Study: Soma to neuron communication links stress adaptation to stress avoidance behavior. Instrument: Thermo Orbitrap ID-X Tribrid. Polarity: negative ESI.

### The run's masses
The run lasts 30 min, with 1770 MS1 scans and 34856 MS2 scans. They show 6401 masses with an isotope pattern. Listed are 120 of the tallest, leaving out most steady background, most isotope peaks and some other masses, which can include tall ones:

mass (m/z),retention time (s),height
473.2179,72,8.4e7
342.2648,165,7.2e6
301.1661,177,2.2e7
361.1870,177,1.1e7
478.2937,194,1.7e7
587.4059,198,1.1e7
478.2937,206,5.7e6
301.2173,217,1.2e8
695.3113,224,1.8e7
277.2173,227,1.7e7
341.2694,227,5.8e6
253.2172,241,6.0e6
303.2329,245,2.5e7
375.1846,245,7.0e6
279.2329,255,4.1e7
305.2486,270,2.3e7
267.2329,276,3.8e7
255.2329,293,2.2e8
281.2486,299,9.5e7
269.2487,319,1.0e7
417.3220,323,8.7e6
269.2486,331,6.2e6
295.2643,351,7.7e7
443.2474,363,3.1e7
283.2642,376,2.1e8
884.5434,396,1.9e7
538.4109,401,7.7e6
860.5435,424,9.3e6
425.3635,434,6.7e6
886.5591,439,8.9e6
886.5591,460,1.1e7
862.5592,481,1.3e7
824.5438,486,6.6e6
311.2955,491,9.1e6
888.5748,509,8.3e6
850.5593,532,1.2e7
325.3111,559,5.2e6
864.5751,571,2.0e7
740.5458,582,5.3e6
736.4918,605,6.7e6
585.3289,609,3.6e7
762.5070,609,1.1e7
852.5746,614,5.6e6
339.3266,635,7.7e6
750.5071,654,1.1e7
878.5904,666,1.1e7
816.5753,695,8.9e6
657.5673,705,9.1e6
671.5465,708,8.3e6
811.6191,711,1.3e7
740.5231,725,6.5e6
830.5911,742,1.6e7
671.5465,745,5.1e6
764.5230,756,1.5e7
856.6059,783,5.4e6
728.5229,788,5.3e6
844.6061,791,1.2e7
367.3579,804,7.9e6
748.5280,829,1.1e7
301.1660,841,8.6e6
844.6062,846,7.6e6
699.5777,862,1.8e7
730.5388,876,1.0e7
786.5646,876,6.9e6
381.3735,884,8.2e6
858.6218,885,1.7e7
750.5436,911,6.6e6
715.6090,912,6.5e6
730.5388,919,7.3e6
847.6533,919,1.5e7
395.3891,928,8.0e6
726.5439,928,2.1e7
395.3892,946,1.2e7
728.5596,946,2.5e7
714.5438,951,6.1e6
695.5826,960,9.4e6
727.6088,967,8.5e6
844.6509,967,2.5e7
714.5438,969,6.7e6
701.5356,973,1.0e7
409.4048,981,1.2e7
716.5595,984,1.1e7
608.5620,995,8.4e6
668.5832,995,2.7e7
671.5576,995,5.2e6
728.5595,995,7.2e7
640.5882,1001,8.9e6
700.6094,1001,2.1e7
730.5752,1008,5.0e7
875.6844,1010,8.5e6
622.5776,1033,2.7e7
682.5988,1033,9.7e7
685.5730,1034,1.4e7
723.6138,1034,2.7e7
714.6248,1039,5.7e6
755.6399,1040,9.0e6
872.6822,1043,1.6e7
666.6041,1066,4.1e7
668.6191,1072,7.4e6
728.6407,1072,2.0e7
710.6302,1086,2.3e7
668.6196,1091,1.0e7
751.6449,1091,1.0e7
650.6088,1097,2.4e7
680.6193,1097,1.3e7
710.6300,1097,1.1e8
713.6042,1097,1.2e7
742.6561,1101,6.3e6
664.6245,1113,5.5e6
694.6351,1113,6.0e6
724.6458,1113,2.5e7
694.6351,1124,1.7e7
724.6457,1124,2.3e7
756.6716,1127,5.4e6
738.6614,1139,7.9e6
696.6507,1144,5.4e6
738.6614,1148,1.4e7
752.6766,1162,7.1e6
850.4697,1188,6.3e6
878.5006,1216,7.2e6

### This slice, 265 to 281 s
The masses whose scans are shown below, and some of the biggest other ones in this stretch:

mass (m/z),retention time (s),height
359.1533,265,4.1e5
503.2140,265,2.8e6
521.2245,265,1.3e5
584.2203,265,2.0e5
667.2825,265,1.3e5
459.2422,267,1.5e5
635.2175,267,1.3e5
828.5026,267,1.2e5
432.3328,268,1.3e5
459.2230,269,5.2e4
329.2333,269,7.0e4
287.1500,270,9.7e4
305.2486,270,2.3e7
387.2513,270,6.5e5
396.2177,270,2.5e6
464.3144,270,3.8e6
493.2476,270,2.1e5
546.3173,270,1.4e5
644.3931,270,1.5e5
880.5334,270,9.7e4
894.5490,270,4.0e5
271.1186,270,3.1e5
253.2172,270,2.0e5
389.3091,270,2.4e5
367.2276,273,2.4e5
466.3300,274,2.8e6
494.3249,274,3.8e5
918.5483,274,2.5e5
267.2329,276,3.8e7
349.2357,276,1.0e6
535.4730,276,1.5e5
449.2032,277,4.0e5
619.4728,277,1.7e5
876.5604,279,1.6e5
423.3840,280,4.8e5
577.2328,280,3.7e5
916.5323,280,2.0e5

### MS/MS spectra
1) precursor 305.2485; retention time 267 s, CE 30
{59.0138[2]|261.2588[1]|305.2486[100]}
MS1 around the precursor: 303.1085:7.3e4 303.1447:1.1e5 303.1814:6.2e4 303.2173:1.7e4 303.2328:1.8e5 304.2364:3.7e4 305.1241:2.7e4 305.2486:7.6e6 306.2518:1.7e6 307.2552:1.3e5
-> Tentatively the lipid FA 20:3 (C20H34O2, [M-H]-). Confidence 0.55.
Peaks:
305.2486 precursor
261.2588 C19H33- (CO2 lost)
59.0138 C2H3O2-

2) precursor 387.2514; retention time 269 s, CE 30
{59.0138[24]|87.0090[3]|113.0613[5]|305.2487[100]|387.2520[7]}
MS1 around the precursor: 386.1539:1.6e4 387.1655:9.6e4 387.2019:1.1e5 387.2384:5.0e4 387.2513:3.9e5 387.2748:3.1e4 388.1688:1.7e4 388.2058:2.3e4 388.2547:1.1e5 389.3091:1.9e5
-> Elutes with scan 1, and the two masses fit one molecule, C20H34O2, as [M-H]- there and [M-H+CH3COONa]- here. Going by this scan only: Best ion formula, uncertain: C24H35O4-. Confidence 0.71.
Peaks:
387.2520 precursor
305.2487 C20H33O2- (C4H2O2 lost)
113.0613 C6H9O2-
59.0138 C2H3O2-

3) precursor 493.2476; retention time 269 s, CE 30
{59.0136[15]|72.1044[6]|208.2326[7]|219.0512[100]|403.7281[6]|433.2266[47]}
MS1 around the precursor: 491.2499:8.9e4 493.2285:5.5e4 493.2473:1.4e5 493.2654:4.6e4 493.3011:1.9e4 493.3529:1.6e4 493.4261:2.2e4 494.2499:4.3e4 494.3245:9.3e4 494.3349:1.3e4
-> Candidate ion formulas, none certain: C23H43O7P2-, score 0.25. Neutral losses: C2H4O2 to 433.2266. The spectrum may be mixed.

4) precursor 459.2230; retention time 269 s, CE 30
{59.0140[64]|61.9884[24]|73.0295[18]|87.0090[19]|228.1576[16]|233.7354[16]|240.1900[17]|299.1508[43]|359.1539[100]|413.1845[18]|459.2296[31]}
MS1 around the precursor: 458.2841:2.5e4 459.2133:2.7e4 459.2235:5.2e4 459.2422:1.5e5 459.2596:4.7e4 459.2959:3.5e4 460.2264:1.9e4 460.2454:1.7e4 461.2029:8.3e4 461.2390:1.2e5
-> Best ion formula, uncertain: C22H35O10-. This ion alone may not settle the call. The spectrum may be mixed.

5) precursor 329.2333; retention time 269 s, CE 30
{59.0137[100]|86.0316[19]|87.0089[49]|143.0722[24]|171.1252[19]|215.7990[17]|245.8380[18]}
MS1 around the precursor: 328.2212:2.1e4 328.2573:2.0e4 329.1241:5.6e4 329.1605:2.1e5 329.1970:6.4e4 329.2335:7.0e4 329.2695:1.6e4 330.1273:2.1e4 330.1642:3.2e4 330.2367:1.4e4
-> Best ion formula, uncertain: C18H33O5-. A better scan would help confirm this. Confidence 0.71. The spectrum may be mixed.
Peaks:
143.0722 C7H11O3- (C11H22O2 lost)
87.0089 C3H3O3-
59.0137 C2H3O2-

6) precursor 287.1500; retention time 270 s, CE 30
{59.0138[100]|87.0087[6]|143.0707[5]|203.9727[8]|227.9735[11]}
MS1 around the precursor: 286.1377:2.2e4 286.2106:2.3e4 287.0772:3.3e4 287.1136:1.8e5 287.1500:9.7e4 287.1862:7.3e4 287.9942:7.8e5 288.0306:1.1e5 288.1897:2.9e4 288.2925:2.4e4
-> Best ion formula, uncertain: C14H23O6-. Confidence 0.57. The spectrum may be mixed.
Peaks:
143.0707 C7H11O3- (C7H12O3 lost)
87.0087 C3H3O3-
59.0138 C2H3O2-

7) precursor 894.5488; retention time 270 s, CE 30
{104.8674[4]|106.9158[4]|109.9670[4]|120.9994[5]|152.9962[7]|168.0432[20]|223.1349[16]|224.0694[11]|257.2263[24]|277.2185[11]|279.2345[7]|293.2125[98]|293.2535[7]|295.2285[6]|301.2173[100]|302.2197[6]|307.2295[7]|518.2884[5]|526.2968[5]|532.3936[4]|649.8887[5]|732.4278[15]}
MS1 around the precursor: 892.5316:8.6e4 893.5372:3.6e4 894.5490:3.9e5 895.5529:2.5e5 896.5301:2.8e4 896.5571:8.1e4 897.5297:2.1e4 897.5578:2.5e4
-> [M+CH3COO]- of C46H78NO10P; a weak lead is CCCCCC=CCC=CCC=CC=CC(O)CCCC(=O)OC(COC(=O)CCCCCCCCc1oc(CCC)c(C)c1C)COP(=O)([O-])OCC[N+](C)(C)C or something close to it. Confidence 0.52.
Peaks:
532.3936 C32H55NO3P-
518.2884 C25H45NO8P-
301.2173 C20H29O2-
295.2285 C18H31O3-
293.2125 C18H29O3-
224.0694 C7H15NO5P-
223.1349 C13H19O3-
168.0432 C4H11NO4P-
152.9962 C3H6O5P-

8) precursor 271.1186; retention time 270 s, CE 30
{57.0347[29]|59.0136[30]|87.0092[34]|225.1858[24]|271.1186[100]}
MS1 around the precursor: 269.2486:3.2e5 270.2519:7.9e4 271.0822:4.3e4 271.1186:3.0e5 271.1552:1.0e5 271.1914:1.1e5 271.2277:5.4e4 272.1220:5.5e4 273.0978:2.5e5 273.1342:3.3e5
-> Best ion formula, uncertain: C13H19O6-. Confidence 0.89. The spectrum may be mixed.
Peaks:
271.1186 precursor
87.0092 C3H3O3- (C10H16O3 lost)
59.0136 C2H3O2-
57.0347 C3H5O-

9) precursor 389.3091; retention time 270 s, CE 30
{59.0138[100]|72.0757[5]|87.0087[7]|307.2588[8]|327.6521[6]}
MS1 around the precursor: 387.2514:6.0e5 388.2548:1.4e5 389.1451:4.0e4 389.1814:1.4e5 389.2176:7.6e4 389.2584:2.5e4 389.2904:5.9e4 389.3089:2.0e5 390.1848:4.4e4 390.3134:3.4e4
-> Candidate ion formulas, none certain: C22H45O3S-, score 0.24. The spectrum may be mixed.

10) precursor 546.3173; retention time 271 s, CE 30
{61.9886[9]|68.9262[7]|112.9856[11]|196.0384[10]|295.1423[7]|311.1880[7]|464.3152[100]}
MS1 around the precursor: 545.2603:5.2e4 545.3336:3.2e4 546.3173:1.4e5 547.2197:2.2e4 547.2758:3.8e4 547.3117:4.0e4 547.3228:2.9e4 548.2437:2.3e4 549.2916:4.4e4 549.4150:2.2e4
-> Best ion formula, uncertain: C25H50NNaO8P-. This ion alone may not settle the call. Confidence 0.53.
Peaks:
464.3152 C23H47NO6P- (C2H3NaO2 lost)
112.9856 C2H2NaO4-

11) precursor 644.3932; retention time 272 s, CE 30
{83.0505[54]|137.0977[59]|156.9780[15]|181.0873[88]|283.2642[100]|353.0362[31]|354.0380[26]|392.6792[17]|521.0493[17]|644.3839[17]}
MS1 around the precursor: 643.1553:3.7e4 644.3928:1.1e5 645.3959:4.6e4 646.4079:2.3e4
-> Tentatively the lipid PE 28:3;O (C33H60NO9P, [M-H]-). Confidence 0.75.
Peaks:
283.2642 C18H35O2-
181.0873 C10H13O3-
137.0977 C9H13O-
83.0505 C5H7O-

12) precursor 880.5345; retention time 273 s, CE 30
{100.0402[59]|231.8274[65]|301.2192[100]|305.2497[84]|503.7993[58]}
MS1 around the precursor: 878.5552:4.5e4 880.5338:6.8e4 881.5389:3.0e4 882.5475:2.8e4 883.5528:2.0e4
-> Appears at about the same time as scan 7, and together they fit one molecule, C46H78NO10P, as [M+CH3COO]- there and [M+HCOO]- here. The ion is then C47H79NO12P-.

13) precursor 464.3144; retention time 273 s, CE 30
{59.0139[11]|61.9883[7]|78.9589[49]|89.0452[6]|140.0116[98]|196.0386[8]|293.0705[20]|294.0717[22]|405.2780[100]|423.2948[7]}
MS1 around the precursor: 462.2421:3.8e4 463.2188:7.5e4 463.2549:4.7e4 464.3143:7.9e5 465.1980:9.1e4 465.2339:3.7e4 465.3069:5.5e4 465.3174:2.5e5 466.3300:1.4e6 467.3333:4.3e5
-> Best ion formula, uncertain: C23H47NO6P-. Confidence 0.88.
Peaks:
405.2780 C21H42O5P- (C2H5NO lost)
196.0386 C5H11NO5P-
140.0116 C2H7NO4P-
78.9589 O3P-
59.0139 C2H3O2-

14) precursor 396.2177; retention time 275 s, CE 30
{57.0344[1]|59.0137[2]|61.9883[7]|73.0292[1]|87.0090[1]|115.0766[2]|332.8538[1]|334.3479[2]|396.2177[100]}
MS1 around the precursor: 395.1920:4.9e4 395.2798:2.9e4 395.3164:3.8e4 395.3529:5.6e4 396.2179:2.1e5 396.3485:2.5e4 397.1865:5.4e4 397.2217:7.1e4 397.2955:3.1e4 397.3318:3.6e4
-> The ion is best explained as C24H30NO4-.
Peaks:
396.2177 precursor
115.0766 C6H11O2-
87.0090 C3H3O3-
73.0292 C3H5O2-
59.0137 C2H3O2-
57.0344 C3H5O-

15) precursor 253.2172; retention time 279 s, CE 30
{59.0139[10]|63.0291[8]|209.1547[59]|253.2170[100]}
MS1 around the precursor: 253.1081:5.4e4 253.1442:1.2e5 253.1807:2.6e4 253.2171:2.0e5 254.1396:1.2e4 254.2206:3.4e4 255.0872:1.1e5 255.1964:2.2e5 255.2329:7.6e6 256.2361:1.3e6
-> Likely formula C16H30O2 ([M-H]-, ion C16H29O2-). Confidence 0.74.
Peaks:
253.2170 precursor
209.1547 C13H21O2- (C3H8 lost)
59.0139 C2H3O2- (C14H26 lost)

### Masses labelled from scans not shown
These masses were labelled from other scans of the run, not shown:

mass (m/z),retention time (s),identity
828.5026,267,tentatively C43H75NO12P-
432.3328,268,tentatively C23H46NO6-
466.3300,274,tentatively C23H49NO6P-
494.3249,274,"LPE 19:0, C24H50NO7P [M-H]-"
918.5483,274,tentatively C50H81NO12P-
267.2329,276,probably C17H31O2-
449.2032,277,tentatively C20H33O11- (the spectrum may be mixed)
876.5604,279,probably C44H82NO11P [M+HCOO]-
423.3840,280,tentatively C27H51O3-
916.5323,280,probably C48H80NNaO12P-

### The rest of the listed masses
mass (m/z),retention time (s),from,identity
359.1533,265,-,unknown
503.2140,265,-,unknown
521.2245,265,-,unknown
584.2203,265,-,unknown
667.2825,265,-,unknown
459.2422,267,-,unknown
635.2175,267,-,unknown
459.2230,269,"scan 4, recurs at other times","tentatively C22H35O10- (the spectrum may be mixed) (perhaps background, or a peak's tail)"
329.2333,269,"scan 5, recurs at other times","tentatively C18H33O5- (the spectrum may be mixed) (perhaps background, or a peak's tail)"
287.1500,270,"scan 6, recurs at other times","tentatively C14H23O6- (the spectrum may be mixed) (perhaps background, or a peak's tail)"
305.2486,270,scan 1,"tentatively FA 20:3, C20H34O2 [M-H]-"
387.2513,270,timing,probably [M-H+CH3COONa]- of the molecule that gives 305.2486 (tentatively FA 20:3)
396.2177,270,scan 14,C24H30NO4-
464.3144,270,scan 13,tentatively C23H47NO6P-
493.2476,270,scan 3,unknown
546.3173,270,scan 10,tentatively C25H50NNaO8P-
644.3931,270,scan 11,"tentatively PE 28:3;O, C33H60NO9P [M-H]-"
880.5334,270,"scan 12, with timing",probably [M+HCOO]- of the molecule that gives 894.5490 (C46H78NO10P)
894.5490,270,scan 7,"tentatively CCCCCC=CCC=CCC=CC=CC(O)CCCC(=O)OC(COC(=O)CCCCCCCCc1oc(CCC)c(C)c1C)COP(=O)([O-])OCC[N+](C)(C)C or an isomer, C46H78NO10P [M+CH3COO]-"
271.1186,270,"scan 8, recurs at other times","tentatively C13H19O6- (the spectrum may be mixed) (perhaps background, or a peak's tail)"
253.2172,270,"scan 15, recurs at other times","probably C16H30O2 [M-H]- (perhaps background, or a peak's tail)"
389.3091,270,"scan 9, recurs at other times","unknown (perhaps background, or a peak's tail)"
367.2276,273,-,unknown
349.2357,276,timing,probably [M-H+CH3COONa]- of the molecule that gives 267.2329 (C17H32O2)
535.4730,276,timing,probably [2M-H]- of the molecule that gives 267.2329 (C17H32O2)
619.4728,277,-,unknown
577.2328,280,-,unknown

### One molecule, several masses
- At 270 s, 2 masses probably come from one molecule, tentatively FA 20:3 (C20H34O2): 305.2486 [M-H]- and 387.2513 [M-H+CH3COONa]-.
- At 270 s, 2 masses probably come from one molecule, tentatively CCCCCC=CCC=CCC=CC=CC(O)CCCC(=O)OC(COC(=O)CCCCCCCCc1oc(CCC)c(C)c1C)COP(=O)([O-])OCC[N+](C)(C)C or an isomer (C46H78NO10P): 894.5490 [M+CH3COO]- and 880.5334 [M+HCOO]-.
- At 276 s, 3 masses probably come from one molecule, C17H32O2: 267.2329 [M-H]-, 349.2357 [M-H+CH3COONa]- and 535.4730 [2M-H]-.